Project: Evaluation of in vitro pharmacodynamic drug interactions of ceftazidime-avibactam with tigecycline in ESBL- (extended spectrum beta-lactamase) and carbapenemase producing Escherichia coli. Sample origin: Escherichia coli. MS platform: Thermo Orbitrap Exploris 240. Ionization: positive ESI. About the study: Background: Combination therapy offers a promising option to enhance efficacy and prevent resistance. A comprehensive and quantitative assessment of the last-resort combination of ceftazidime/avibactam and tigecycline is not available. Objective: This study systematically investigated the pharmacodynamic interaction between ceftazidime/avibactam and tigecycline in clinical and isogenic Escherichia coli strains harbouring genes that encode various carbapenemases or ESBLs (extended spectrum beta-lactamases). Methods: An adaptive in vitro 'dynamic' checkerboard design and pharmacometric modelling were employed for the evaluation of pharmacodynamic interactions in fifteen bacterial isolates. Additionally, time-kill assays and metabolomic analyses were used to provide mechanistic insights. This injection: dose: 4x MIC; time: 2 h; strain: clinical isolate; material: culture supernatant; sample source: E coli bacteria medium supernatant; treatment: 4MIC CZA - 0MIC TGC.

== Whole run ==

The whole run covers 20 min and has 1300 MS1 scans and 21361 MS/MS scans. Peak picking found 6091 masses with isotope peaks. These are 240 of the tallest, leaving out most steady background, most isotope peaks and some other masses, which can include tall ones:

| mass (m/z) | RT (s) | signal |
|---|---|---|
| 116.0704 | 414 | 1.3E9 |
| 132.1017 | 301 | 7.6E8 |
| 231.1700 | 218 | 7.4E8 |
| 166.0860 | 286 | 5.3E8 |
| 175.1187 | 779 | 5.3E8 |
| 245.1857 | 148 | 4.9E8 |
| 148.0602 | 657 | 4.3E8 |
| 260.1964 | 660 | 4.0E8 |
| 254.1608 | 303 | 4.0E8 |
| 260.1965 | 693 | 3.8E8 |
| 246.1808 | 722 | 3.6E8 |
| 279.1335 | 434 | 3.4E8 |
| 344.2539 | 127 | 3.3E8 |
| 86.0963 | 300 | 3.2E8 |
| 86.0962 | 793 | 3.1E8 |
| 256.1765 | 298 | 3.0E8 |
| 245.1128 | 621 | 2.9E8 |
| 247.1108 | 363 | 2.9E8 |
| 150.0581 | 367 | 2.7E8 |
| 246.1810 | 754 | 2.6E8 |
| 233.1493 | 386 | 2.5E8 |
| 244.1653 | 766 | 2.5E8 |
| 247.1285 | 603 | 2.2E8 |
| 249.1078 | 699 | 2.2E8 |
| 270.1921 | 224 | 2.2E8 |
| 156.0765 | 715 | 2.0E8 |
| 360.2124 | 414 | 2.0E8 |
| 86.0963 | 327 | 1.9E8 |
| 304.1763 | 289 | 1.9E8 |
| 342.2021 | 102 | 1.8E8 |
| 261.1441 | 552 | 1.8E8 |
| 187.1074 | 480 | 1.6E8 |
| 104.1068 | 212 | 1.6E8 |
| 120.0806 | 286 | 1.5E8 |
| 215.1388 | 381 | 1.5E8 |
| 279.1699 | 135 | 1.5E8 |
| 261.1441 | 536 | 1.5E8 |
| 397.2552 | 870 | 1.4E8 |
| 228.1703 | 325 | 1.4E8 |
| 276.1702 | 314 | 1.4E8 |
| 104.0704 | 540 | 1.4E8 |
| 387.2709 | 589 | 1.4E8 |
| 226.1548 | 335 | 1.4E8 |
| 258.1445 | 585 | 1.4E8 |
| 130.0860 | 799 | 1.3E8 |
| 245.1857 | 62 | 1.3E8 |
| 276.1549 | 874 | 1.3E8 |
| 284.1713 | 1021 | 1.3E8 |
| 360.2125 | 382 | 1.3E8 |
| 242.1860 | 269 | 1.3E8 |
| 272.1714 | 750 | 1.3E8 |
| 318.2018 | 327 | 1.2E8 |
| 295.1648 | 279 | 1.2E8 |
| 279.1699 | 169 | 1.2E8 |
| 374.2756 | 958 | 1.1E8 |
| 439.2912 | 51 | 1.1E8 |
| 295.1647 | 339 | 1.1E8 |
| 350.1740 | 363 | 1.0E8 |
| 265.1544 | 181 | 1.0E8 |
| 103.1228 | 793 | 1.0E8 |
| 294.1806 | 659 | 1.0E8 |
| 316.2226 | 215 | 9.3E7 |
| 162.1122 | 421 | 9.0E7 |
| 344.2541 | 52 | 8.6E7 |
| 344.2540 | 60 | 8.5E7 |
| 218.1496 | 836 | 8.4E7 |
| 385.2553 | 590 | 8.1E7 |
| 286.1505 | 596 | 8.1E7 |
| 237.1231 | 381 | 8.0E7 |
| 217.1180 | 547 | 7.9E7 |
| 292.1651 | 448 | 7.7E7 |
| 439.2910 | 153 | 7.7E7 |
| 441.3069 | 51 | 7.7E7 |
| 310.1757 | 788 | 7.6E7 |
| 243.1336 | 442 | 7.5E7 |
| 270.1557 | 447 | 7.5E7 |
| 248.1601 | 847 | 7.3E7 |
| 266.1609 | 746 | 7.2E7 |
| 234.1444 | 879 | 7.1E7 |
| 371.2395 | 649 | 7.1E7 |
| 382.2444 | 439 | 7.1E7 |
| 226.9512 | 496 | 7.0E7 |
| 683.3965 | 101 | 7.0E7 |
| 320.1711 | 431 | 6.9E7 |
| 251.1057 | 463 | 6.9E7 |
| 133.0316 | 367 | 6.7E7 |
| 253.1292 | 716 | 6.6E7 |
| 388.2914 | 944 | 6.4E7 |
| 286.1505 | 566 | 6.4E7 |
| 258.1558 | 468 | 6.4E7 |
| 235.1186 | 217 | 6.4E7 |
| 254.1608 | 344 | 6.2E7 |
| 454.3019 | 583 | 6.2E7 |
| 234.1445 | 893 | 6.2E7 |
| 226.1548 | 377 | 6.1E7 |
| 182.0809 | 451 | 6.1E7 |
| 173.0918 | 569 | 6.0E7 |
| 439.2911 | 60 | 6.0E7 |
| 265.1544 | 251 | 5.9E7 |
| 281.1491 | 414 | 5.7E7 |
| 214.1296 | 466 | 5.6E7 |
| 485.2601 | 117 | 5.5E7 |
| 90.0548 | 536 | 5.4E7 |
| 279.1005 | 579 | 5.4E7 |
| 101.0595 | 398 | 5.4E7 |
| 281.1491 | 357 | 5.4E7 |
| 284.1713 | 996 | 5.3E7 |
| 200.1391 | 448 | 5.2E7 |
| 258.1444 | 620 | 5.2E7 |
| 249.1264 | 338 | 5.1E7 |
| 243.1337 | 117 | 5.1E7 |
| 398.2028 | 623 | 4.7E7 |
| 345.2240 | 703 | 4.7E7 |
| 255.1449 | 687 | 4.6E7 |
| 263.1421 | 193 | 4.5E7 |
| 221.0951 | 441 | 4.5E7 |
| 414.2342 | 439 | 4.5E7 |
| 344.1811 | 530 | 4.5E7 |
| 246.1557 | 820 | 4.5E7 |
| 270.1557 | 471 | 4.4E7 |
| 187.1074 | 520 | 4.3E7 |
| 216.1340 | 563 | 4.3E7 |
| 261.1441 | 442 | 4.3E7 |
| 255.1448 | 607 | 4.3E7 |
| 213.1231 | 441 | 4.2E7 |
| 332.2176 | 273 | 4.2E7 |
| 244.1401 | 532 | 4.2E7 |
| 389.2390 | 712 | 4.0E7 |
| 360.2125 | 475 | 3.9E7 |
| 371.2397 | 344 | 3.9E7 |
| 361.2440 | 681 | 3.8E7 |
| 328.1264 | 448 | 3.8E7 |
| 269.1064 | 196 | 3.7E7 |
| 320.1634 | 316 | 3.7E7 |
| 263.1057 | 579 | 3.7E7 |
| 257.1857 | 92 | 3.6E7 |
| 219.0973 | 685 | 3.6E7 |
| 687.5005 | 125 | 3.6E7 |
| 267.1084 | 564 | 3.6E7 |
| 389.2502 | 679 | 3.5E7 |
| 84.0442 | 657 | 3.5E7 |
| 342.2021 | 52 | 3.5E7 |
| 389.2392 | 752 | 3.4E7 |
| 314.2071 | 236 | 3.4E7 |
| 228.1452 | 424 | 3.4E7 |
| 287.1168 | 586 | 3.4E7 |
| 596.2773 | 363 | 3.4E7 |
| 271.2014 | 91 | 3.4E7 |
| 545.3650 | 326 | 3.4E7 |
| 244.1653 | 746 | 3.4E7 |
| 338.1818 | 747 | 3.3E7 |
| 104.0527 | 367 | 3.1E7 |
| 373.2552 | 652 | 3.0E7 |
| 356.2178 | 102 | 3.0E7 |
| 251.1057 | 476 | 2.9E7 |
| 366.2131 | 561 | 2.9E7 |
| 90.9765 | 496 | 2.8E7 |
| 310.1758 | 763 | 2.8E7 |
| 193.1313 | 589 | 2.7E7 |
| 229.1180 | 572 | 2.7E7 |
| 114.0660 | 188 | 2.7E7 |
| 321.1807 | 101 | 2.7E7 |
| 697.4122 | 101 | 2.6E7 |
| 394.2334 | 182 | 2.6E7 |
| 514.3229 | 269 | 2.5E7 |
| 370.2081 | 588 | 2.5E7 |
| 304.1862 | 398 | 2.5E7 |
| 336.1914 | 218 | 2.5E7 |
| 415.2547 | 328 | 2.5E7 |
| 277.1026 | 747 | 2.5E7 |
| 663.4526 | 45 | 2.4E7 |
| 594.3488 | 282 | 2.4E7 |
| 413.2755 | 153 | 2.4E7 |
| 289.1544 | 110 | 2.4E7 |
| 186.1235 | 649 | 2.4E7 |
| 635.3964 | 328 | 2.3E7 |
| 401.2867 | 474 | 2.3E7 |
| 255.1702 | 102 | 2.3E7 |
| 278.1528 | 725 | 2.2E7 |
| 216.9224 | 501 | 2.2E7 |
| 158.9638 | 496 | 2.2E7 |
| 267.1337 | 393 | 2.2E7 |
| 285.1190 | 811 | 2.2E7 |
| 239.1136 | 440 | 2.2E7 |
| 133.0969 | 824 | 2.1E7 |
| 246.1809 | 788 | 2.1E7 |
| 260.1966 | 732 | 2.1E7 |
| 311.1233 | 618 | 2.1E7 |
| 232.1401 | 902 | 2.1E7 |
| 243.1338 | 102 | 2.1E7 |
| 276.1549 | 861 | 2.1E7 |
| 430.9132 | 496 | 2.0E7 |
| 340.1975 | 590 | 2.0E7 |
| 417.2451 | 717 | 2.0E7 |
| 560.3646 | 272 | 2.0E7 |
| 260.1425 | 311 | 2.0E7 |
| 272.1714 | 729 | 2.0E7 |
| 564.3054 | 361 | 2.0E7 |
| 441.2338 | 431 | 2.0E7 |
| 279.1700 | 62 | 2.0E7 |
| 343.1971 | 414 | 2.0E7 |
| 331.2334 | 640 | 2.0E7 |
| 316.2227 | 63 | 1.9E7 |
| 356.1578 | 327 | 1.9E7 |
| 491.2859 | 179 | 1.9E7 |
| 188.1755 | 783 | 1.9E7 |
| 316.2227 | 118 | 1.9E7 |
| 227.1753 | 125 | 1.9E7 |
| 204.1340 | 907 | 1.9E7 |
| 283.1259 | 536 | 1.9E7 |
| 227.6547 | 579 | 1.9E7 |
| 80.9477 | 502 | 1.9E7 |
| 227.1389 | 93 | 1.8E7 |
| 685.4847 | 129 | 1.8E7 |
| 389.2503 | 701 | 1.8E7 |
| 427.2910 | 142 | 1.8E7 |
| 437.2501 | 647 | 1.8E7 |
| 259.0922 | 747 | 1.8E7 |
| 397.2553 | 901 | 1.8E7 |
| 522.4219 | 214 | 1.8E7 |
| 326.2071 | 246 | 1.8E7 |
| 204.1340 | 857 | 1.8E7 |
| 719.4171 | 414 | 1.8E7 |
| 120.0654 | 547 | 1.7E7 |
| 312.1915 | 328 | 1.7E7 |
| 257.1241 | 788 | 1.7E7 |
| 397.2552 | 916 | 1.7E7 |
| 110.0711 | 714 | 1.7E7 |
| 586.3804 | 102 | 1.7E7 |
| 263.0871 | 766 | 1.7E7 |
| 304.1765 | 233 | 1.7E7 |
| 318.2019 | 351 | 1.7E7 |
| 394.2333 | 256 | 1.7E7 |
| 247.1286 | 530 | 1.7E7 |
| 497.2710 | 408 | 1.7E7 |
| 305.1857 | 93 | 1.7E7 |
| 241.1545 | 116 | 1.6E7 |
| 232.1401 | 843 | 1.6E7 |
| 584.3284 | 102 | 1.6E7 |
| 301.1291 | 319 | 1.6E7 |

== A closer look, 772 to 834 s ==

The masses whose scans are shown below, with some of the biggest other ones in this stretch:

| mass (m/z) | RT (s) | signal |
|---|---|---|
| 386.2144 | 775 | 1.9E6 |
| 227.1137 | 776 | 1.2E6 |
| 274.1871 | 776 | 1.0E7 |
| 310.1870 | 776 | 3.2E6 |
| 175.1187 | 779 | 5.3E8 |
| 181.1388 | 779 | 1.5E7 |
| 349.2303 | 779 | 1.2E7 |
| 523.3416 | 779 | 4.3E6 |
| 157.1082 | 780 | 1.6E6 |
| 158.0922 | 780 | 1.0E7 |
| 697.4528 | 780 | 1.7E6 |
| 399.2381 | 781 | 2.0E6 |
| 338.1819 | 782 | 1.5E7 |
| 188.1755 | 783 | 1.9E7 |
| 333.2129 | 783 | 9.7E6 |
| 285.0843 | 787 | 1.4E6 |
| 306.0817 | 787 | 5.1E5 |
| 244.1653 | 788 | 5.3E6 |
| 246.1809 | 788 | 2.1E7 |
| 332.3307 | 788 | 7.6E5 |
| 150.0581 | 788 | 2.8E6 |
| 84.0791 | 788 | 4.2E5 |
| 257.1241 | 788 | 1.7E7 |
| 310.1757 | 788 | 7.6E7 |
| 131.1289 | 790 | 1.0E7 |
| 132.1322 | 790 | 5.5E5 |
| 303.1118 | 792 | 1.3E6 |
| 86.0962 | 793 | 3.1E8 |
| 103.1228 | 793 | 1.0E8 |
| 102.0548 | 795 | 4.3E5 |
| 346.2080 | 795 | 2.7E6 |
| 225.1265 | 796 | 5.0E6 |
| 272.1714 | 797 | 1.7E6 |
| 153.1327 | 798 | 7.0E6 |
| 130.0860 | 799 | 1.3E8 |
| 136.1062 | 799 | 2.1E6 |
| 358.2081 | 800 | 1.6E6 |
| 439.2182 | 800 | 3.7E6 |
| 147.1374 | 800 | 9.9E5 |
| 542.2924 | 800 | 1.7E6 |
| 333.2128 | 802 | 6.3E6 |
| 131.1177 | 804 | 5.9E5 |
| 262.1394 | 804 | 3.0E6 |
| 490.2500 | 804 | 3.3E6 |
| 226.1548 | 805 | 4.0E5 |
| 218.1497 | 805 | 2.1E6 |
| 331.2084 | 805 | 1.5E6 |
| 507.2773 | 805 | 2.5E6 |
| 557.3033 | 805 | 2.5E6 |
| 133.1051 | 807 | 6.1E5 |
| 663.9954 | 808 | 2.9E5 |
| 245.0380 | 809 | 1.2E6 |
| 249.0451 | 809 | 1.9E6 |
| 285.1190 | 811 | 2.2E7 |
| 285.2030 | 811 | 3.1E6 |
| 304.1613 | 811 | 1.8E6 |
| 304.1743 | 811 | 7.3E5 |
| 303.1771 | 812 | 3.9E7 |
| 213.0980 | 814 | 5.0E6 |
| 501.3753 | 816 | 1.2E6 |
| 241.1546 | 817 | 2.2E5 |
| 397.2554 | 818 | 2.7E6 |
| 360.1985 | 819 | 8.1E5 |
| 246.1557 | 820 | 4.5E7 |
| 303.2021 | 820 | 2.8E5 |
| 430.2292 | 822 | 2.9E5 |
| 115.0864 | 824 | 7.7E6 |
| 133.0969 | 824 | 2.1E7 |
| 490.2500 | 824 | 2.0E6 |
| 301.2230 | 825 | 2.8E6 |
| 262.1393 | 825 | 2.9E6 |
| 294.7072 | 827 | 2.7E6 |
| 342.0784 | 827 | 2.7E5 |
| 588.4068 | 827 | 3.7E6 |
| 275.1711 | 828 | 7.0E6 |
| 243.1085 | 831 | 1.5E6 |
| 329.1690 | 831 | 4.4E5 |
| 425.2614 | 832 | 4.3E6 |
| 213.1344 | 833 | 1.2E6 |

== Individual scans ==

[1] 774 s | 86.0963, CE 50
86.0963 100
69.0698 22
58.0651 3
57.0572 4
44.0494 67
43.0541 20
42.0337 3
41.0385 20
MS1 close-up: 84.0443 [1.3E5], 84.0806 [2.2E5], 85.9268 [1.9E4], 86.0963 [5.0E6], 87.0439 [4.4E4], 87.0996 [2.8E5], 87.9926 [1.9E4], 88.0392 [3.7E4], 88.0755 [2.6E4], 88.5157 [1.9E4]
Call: The ion is C5H12N+. Possibly formed in the source. Confidence 1.00.
Fragment ions:
  41.0385: C3H5+ (loss of C2H7N)
  42.0337: C2H4N+ (loss of C3H8)
  43.0541: C3H7+ (loss of C2H5N)
  44.0494: C2H6N+ (loss of C3H6)
  58.0651: C3H8N+ (loss of C2H4)
  69.0698: C5H9+ (loss of NH3)
  86.0963: C5H12N+ (precursor)

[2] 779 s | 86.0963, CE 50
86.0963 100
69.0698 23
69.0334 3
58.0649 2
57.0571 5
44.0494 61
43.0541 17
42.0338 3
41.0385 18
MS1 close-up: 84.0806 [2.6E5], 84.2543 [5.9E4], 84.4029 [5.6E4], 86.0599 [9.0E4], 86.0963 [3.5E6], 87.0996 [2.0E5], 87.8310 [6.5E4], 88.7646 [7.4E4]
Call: The ion is C5H12N+. Possibly formed in the source. Confidence 1.00.
Fragment ions:
  41.0385: C3H5+ (loss of C2H7N)
  42.0338: C2H4N+ (loss of C3H8)
  43.0541: C3H7+ (loss of C2H5N)
  44.0494: C2H6N+ (loss of C3H6)
  69.0698: C5H9+ (loss of NH3)
  86.0963: C5H12N+ (precursor)

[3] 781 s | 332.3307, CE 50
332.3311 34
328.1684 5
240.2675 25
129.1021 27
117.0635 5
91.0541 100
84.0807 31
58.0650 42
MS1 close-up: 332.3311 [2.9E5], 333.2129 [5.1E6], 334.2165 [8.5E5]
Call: [M]+ of C23H42N: Benzyl-dimethyl-tetradecylammonium, CCCCCCCCCCCCCC[N+](C)(C)Cc1ccccc1, or an isomer much like it. Confidence 0.97. Class: Benzene and substituted derivatives.
Fragment ions:
  58.0650: C3H8N+
  84.0807: C5H10N+
  91.0541: C7H7+
  240.2675: C16H34N+ (loss of C7H8)
  332.3311: C23H42N+ (precursor)

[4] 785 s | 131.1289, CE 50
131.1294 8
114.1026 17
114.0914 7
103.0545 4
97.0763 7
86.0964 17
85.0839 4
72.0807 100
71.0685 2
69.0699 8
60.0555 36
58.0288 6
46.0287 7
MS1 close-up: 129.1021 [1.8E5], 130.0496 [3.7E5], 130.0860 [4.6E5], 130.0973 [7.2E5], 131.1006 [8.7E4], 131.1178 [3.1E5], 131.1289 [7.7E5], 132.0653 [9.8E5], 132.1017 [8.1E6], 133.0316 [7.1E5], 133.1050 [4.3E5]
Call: Best structure, with high confidence: Agmatine, N=C(N)NCCCCN (C5H14N4, [M+H]+). Confidence 0.92. Class: Organonitrogen compounds.
Possible structures for C5H14N4 [M+H]+ (probability):
  0.92 Agmatine, N=C(N)NCCCCN
  0.08 none of these
Fragment ions:
  72.0807: C4H10N+ (loss of CH5N3)
  114.1026: C5H12N3+ (loss of NH3)
  131.1294: C5H15N4+ (precursor)

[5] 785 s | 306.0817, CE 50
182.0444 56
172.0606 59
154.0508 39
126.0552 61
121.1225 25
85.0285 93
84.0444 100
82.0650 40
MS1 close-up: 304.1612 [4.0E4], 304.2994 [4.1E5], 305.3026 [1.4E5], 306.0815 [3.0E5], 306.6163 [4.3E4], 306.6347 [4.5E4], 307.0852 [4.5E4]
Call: Ion C11H16NO9+, likely [M+H]+ of C11H15NO9; structure open. Confidence 0.76.
Fragment ions:
  82.0650: C5H8N+
  84.0444: C4H6NO+
  85.0285: C4H5O2+
  126.0552: C6H8NO2+
  172.0606: C7H10NO4+
  182.0444: C8H8NO4+

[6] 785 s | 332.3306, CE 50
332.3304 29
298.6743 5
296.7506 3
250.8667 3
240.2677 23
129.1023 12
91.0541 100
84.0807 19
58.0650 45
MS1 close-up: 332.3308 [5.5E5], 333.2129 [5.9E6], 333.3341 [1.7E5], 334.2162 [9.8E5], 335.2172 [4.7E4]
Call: [M]+ of C23H42N: Benzyl-dimethyl-tetradecylammonium, CCCCCCCCCCCCCC[N+](C)(C)Cc1ccccc1, or an isomer much like it. Confidence 0.97. Class: Benzene and substituted derivatives.
Fragment ions:
  58.0650: C3H8N+
  84.0807: C5H10N+
  91.0541: C7H7+
  240.2677: C16H34N+ (loss of C7H8)
  332.3304: C23H42N+ (precursor)

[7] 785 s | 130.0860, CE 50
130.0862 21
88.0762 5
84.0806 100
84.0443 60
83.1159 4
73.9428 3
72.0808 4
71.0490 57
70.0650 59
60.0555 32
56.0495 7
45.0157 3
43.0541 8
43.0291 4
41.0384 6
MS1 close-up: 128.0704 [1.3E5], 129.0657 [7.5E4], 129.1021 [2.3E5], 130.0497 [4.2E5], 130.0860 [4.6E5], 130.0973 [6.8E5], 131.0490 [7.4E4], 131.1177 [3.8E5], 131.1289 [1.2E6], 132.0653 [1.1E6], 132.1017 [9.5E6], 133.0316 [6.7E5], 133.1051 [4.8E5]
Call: The ion is C6H12NO2+. Possibly formed in the source. Confidence 1.00.
Fragment ions:
  41.0384: C3H5+ (loss of C3H7NO2)
  43.0541: C3H7+ (loss of C3H5NO2)
  56.0495: C3H6N+ (loss of C3H6O2)
  70.0650: C4H8N+ (loss of C2H4O2)
  71.0490: C4H7O+ (loss of C2H5NO)
  72.0808: C4H10N+ (loss of C2H2O2)
  84.0443: C4H6NO+ (loss of C2H6O)
  84.0806: C5H10N+ (loss of CH2O2)
  88.0762: C4H10NO+ (loss of C2H2O)
  130.0862: C6H12NO2+ (precursor)

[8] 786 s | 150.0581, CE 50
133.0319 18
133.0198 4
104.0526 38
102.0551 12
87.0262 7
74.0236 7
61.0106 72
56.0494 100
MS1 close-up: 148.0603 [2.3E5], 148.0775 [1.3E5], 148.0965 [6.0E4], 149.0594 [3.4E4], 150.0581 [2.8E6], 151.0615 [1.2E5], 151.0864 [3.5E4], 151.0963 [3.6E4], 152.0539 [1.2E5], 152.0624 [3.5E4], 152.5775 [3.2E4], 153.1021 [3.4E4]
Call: C5H11NO2S, seen as [M+H]+. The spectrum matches Methionine, CSCCC(N)C(=O)O (MSI level 2). A positional isomer or stereoisomer could give the same spectrum. (Carboxylic acids and derivatives).
Fragment ions:
  56.0494: C3H6N+ (loss of C2H6O2S)
  61.0106: C2H5S+ (loss of C3H7NO2)
  74.0236: C2H4NO2+ (loss of C3H8S)
  87.0262: C4H7S+ (loss of CH5NO2)
  102.0551: C4H8NO2+ (loss of CH4S)
  104.0526: C4H10NS+ (loss of CH2O2)
  133.0319: C5H9O2S+ (loss of NH3)

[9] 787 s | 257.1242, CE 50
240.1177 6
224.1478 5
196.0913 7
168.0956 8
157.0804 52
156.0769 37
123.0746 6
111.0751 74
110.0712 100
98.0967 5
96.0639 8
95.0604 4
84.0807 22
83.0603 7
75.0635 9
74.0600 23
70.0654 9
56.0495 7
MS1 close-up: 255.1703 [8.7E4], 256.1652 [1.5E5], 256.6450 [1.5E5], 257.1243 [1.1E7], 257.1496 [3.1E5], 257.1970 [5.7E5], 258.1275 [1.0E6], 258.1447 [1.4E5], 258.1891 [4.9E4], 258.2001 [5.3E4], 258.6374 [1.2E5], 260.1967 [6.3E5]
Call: Ion C10H17N4O4+, likely [M+H]+ of C10H16N4O4; structure open. Confidence 1.00. Class: Carboxylic acids and derivatives.
Possible structures for C10H16N4O4 [M+H]+ (probability):
  0.23 Thr-His, CC(O)C(N)C(=O)NC(Cc1cnc[nH]1)C(=O)O
  0.77 none of these
Fragment ions:
  56.0495: C3H6N+
  70.0654: C4H8N+
  74.0600: C3H8NO+
  83.0603: C4H7N2+
  84.0807: C5H10N+
  95.0604: C5H7N2+
  98.0967: C6H12N+
  110.0712: C5H8N3+
  156.0769: C6H10N3O2+

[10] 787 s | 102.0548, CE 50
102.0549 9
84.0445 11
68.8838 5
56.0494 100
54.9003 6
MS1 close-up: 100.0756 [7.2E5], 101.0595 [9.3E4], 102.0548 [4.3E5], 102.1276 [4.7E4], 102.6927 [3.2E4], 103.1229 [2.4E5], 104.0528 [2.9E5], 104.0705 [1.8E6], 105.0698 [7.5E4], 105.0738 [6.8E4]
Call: The ion is C4H8NO2+. Possibly formed in the source. Confidence 1.00.
Fragment ions:
  56.0494: C3H6N+ (loss of CH2O2)
  84.0445: C4H6NO+ (loss of H2O)
  102.0549: C4H8NO2+ (precursor)

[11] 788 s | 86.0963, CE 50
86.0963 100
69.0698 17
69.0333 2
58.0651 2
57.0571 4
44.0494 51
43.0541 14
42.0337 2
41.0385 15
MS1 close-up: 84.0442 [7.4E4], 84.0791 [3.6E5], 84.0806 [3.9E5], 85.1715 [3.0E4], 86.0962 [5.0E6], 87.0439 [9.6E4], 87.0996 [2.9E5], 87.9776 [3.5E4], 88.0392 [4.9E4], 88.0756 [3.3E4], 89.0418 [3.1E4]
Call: The ion is C5H12N+. Possibly formed in the source. Confidence 1.00.
Fragment ions:
  41.0385: C3H5+ (loss of C2H7N)
  43.0541: C3H7+ (loss of C2H5N)
  44.0494: C2H6N+ (loss of C3H6)
  58.0651: C3H8N+ (loss of C2H4)
  69.0698: C5H9+ (loss of NH3)
  86.0963: C5H12N+ (precursor)

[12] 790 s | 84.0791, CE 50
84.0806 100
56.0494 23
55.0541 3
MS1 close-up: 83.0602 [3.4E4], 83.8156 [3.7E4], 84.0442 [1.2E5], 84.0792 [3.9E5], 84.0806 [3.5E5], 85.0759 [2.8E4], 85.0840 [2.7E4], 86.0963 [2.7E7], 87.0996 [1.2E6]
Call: Ion C5H10N+, likely [M+H]+ of C5H9N; structure open. Confidence 0.87. The spectrum may be mixed.
Possible structures for C5H9N [M+H]+ (probability):
  0.11 Pentanenitrile, CCCCC#N
  0.05 2-ethyl-3-methyl-2H-azirine, CCC1N=C1C
  0.05 2-Methylbutyronitrile, CCC(C)C#N
  0.79 none of these
Fragment ions:
  55.0541: C4H7+ (loss of CH3N)
  56.0494: C3H6N+ (loss of C2H4)
  84.0806: C5H10N+ (precursor)

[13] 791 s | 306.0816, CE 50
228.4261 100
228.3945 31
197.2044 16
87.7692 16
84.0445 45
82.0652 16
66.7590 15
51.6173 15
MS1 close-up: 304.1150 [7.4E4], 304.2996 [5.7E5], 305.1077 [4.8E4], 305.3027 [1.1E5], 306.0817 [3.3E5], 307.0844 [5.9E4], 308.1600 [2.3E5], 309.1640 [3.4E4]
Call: The ion is C11H16NO9+. A better scan would help confirm this. Much of the strong signal is not assigned to this ion.

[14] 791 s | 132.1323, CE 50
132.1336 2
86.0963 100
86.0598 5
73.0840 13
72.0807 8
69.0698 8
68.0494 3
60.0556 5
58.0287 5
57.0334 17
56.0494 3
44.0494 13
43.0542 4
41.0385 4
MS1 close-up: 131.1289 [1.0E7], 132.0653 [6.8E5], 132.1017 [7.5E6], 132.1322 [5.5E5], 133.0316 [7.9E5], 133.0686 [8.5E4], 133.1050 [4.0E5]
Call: The ion is C5H15N4+. What was isolated is the M+1 isotope of that ion. The spectrum may be mixed.

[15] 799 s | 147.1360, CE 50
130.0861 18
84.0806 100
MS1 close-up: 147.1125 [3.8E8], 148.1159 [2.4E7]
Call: Not annotated. The spectrum may be mixed.

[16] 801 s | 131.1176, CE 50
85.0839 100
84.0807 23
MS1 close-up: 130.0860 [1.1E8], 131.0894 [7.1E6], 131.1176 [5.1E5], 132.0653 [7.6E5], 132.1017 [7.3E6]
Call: Ion C6H15N2O+, likely [M+H]+ of C6H14N2O; structure open. Much of the strong signal is not assigned to this ion. The spectrum may be mixed.

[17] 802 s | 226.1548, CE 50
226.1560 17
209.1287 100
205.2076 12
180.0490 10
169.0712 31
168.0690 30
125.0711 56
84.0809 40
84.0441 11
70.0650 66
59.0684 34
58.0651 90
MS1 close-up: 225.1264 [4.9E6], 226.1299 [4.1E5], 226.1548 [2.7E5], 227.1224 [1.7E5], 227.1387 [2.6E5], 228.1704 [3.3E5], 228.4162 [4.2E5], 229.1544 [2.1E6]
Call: Ion C11H20N3O2+, likely [M+H]+ of C11H19N3O2; structure open. Confidence 0.76. The spectrum may be mixed.
Possible structures for C11H19N3O2 [M+H]+ (probability):
  0.45 NCCCCC1NC(=O)C2CCCN2C1=O
  0.55 none of these
Fragment ions:
  58.0651: C3H8N+
  70.0650: C4H8N+
  84.0441: C4H6NO+
  84.0809: C5H10N+
  125.0711: C6H9N2O+
  209.1287: C11H17N2O2+ (loss of NH3)
  226.1560: C11H20N3O2+ (precursor)

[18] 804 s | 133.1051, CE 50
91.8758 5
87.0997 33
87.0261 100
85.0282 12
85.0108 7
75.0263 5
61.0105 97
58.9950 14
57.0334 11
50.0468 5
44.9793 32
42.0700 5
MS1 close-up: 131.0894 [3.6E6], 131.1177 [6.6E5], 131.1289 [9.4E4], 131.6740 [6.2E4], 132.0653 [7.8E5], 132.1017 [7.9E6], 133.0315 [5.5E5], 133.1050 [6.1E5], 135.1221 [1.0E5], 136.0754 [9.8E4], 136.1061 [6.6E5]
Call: Ion formula probably C6H14NO2+. What was isolated is the M+1 isotope of that ion.

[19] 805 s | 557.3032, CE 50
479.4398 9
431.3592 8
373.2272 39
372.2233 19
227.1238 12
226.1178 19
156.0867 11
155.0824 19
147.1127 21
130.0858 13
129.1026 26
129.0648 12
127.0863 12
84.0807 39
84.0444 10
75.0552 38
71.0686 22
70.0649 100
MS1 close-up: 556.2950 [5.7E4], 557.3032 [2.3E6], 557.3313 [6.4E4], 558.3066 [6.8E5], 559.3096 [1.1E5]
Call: Ion C23H41N8O8+, likely [M+H]+ of C23H40N8O8; structure open. Confidence 0.95.
Fragment ions:
  70.0649: C4H8N+
  75.0552: C2H7N2O+
  84.0444: C4H6NO+
  84.0807: C5H10N+
  127.0863: C6H11N2O+
  129.0648: C5H9N2O2+
  129.1026: C6H13N2O+
  130.0858: C6H12NO2+
  147.1127: C6H15N2O2+
  226.1178: C10H16N3O3+
  372.2233: C16H30N5O5+

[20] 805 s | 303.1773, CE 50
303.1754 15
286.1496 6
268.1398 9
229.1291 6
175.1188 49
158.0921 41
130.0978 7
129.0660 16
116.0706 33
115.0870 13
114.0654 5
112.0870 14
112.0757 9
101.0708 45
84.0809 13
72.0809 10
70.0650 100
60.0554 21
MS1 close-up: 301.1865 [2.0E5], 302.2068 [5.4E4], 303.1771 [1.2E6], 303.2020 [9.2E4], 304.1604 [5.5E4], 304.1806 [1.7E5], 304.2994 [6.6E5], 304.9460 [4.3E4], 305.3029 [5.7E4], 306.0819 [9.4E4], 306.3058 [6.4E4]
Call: The ion is C11H23N6O4+. Confidence 1.00. Class: Polypeptides.
Fragment ions:
  70.0650: C4H8N+
  72.0809: C4H10N+
  84.0809: C5H10N+
  101.0708: C4H9N2O+
  112.0757: C6H10NO+
  112.0870: C5H10N3+
  114.0654: C4H8N3O+
  115.0870: C5H11N2O+
  116.0706: C5H10NO2+
  129.0660: C5H9N2O2+
  130.0978: C5H12N3O+
  158.0921: C6H12N3O2+
  175.1188: C6H15N4O2+
  229.1291: C9H17N4O3+ (loss of C2H6N2O)
  268.1398: C11H18N5O3+ (loss of H2O + NH3)
  303.1754: C11H23N6O4+ (precursor)

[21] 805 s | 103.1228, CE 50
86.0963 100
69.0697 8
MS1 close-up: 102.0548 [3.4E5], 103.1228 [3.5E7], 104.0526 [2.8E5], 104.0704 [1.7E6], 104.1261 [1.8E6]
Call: Best structure, with high confidence: Cadaverine, NCCCCCN (C5H14N2, [M+H]+). Confidence 0.91. Class: Organonitrogen compounds.
Possible structures for C5H14N2 [M+H]+ (probability):
  0.91 Cadaverine, NCCCCCN
  0.09 none of these
Fragment ions:
  86.0963: C5H12N+ (loss of NH3)

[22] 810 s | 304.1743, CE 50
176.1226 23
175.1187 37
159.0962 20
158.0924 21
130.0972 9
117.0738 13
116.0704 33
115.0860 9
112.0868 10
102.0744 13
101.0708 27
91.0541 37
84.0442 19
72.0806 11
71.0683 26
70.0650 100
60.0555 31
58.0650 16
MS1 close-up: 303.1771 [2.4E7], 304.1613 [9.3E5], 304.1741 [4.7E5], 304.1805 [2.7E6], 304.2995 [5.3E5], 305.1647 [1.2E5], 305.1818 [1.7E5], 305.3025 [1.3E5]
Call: Small ions: 158.0924 C6H12N3O2+, 130.0972 C5H12N3O+, 116.0704 C5H10NO2+, 115.0860 C5H11N2O+, 112.0868 C5H10N3+, 101.0708 C4H9N2O+, 91.0541 C7H7+, 84.0442 C4H6NO+, 72.0806 C4H10N+, 70.0650 C4H8N+, 58.0650 C3H8N+. Commonly read as 91.0541 (benzyl or tropylium), 84.0442 (glutamate or glutamine fragment), 70.0650 (proline immonium), though other structures fit. The spectrum may be mixed.

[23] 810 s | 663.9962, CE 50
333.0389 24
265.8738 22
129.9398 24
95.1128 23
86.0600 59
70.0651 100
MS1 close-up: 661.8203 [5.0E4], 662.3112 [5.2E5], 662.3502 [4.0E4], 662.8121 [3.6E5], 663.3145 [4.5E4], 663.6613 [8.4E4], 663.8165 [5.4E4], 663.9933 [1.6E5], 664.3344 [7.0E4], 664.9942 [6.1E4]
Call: Small ions: 86.0600 C4H8NO+, 70.0651 C4H8N+. Commonly read as 70.0651 (proline immonium), though other structures fit. The spectrum may be mixed.

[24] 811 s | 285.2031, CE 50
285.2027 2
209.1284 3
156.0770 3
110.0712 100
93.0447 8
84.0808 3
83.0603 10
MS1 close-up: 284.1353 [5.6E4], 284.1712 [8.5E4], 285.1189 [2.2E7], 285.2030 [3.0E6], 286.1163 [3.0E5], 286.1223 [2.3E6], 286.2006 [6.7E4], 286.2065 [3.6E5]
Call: Formula candidates: C12H25N6O2+, score 0.59. The first would be C12H24N6O2 as [M+H]+. Assuming C12H25N6O2+: fragment formulas: 110.0712 C5H8N3+, 93.0447 C5H5N2+, 83.0603 C4H7N2+. The spectrum may be mixed.

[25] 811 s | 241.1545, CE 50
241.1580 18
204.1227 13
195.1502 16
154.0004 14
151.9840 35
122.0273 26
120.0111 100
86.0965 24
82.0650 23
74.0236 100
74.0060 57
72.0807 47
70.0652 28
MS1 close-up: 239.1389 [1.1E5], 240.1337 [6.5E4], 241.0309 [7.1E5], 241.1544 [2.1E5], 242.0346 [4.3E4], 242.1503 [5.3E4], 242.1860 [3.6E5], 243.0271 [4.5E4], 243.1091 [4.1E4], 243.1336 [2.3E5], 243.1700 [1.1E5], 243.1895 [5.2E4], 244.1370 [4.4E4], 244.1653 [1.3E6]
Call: Ion formula probably C12H21N2O3+. The spectrum may be mixed.

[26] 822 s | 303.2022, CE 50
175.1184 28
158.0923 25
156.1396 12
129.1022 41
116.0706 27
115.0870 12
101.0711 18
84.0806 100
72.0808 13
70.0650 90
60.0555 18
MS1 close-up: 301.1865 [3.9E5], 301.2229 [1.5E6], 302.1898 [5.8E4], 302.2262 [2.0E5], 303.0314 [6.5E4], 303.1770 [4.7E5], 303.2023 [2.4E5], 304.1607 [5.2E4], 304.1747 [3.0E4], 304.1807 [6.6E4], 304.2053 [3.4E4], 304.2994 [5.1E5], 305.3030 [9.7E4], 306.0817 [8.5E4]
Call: Ion C13H27N4O4+, likely [M+H]+ of C13H26N4O4; structure open. Confidence 0.86. The spectrum may be mixed.
Fragment ions:
  70.0650: C4H8N+
  72.0808: C4H10N+
  84.0806: C5H10N+
  101.0711: C4H9N2O+
  115.0870: C5H11N2O+
  116.0706: C5H10NO2+
  129.1022: C6H13N2O+
  158.0923: C6H12N3O2+
  175.1184: C6H15N4O2+

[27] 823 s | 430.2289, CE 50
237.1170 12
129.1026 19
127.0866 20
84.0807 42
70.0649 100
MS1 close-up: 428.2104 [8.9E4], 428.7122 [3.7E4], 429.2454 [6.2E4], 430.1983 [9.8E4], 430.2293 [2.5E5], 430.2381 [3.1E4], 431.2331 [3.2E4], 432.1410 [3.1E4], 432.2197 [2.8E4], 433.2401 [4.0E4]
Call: Small ions: 127.0866 C6H11N2O+, 84.0807 C5H10N+, 70.0649 C4H8N+. Commonly read as 84.0807 (lysine or pipecolate immonium), 70.0649 (proline immonium), though other structures fit. Formula candidates: C18H32N5O7+, score 0.37.

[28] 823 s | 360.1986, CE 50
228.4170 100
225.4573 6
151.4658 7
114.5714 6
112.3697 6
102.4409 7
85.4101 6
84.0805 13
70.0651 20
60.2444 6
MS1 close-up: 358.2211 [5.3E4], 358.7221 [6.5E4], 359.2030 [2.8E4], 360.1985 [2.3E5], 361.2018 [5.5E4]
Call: The ion is C13H26N7O5+. A better scan would help confirm this. Much of the strong signal is not assigned to this ion.

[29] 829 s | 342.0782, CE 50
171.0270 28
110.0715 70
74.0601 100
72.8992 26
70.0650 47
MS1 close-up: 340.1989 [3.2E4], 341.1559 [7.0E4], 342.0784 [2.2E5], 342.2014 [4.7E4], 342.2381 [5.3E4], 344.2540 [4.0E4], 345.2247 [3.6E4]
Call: Ion C10H20N3O6S2+, likely [M+H]+ of C10H19N3O6S2; structure open. Confidence 0.90. Class: Carboxylic acids and derivatives. A better scan would help confirm this.
Possible structures for C10H19N3O6S2 [M+H]+ (probability):
  0.18 CC(O)C(N)C(=O)NC(CSSCC(N)C(=O)O)C(=O)O (in silico)
  0.82 none of these
Fragment ions:
  70.0650: C4H8N+
  74.0601: C3H8NO+
  110.0715: C5H8N3+
  171.0270: C5H5N3O4+•

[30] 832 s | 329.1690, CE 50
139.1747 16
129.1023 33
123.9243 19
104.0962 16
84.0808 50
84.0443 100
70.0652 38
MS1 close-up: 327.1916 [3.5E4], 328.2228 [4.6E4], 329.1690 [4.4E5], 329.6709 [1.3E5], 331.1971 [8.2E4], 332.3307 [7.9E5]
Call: Small ions: 129.1023 C6H13N2O+, 84.0808 C5H10N+, 84.0443 C4H6NO+, 70.0652 C4H8N+. Commonly read as 84.0808 (lysine or pipecolate immonium), 84.0443 (glutamate or glutamine fragment), 70.0652 (proline immonium), though other structures fit.

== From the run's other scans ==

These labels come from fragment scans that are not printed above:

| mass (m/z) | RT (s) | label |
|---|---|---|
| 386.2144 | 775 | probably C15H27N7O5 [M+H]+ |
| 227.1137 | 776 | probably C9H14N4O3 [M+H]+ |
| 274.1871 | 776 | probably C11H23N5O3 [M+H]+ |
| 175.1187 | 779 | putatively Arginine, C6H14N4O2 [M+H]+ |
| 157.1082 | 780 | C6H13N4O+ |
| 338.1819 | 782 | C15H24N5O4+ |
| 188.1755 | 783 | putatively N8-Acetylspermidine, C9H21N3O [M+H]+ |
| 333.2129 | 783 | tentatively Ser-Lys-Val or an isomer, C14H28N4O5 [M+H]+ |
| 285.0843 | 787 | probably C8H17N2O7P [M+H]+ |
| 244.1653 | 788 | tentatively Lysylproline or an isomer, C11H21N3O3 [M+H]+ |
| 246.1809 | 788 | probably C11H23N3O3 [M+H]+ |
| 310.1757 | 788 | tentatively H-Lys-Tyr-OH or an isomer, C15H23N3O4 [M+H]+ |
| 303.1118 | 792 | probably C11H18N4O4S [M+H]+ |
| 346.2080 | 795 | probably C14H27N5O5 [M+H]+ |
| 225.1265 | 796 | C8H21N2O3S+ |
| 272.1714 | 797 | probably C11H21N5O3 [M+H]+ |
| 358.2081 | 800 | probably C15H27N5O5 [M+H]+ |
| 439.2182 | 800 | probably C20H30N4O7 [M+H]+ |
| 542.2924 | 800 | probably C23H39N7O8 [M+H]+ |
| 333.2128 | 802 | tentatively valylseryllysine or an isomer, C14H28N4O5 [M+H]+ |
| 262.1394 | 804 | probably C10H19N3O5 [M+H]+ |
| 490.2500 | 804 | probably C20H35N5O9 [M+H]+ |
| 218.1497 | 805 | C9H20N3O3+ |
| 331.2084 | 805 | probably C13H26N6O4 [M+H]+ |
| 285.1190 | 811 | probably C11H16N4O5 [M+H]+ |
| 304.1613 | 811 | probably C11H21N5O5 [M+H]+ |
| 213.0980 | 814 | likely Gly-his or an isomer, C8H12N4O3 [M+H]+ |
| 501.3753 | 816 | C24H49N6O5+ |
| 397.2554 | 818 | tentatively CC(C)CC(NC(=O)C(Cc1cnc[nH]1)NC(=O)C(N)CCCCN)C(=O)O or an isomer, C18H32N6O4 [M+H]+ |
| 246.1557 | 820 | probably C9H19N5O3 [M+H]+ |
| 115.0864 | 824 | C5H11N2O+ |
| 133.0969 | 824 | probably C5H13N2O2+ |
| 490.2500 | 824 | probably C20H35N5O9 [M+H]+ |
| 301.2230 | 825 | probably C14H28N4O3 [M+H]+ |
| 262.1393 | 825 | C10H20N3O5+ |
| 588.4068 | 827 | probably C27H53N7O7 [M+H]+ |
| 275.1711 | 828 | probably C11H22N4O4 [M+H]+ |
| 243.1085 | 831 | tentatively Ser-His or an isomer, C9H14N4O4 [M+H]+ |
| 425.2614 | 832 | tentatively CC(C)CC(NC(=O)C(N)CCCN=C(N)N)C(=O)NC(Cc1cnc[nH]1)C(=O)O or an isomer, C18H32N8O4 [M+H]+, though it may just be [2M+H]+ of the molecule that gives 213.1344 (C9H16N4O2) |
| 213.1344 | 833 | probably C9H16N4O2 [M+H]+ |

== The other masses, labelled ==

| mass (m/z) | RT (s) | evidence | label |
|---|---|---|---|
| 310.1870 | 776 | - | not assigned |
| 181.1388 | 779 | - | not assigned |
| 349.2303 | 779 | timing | probably [2M+H]+ of the molecule that gives 175.1187 (putatively Arginine) |
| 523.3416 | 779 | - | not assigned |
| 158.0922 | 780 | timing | probably [M+H-NH3]+ of the molecule that gives 175.1187 (putatively Arginine) |
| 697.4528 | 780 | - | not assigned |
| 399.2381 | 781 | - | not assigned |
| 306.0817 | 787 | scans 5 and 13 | probably C11H15NO9 [M+H]+ |
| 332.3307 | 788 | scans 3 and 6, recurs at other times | Benzyl-dimethyl-tetradecylammonium or an isomer, C23H42N [M]+, usually a lab contaminant (perhaps background, or a peak's tail) |
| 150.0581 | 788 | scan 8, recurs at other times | putatively Methionine, C5H11NO2S [M+H]+ (perhaps background, or a peak's tail) |
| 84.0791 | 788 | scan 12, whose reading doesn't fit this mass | not assigned |
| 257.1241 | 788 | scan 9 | probably C10H16N4O4 [M+H]+ |
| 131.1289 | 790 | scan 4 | Agmatine, C5H14N4 [M+H]+ |
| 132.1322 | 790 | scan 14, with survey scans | probably an isotope peak of 131.1289 |
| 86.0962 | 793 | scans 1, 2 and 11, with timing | probably [M+H-NH3]+ of the molecule that gives 103.1228 (Cadaverine) |
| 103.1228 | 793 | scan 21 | Cadaverine, C5H14N2 [M+H]+ |
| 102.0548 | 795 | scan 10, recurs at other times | C4H8NO2+ (perhaps background, or a peak's tail) |
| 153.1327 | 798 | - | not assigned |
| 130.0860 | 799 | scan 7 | C6H12NO2+ |
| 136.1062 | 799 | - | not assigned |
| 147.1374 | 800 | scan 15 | not assigned |
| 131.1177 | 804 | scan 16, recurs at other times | probably C6H14N2O [M+H]+ (the spectrum may be mixed) (perhaps background, or a peak's tail) |
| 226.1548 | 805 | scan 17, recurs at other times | probably C11H19N3O2 [M+H]+ (the spectrum may be mixed) (perhaps background, or a peak's tail) |
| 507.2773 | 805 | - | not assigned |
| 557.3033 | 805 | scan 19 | probably C23H40N8O8 [M+H]+ |
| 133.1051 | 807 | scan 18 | perhaps an isotope peak of C6H14NO2+ |
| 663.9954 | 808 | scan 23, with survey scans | probably an isotope peak of 663.6609 |
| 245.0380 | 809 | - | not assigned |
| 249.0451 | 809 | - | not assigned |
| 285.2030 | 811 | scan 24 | not assigned |
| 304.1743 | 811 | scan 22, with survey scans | probably an isotope peak of 303.1771 |
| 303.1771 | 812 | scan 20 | C11H23N6O4+ |
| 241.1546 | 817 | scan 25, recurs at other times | tentatively C12H21N2O3+ (the spectrum may be mixed) (perhaps background, or a peak's tail) |
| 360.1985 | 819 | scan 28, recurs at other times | probably C13H26N7O5+ (the spectrum may be mixed) (perhaps background, or a peak's tail) |
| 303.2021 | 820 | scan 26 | probably C13H26N4O4 [M+H]+ (the spectrum may be mixed) |
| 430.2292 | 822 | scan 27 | not assigned |
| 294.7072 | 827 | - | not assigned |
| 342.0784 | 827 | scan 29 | probably C10H19N3O6S2 [M+H]+ |
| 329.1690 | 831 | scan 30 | not assigned |

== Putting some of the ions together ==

- At 779 s, 3 masses probably come from one molecule, putatively Arginine (C6H14N4O2): 175.1187 [M+H]+, 349.2303 [2M+H]+ and 158.0922 [M+H-NH3]+.
- At 793 s, 2 masses probably come from one molecule, Cadaverine (C5H14N2): 103.1228 [M+H]+ and 86.0962 [M+H-NH3]+.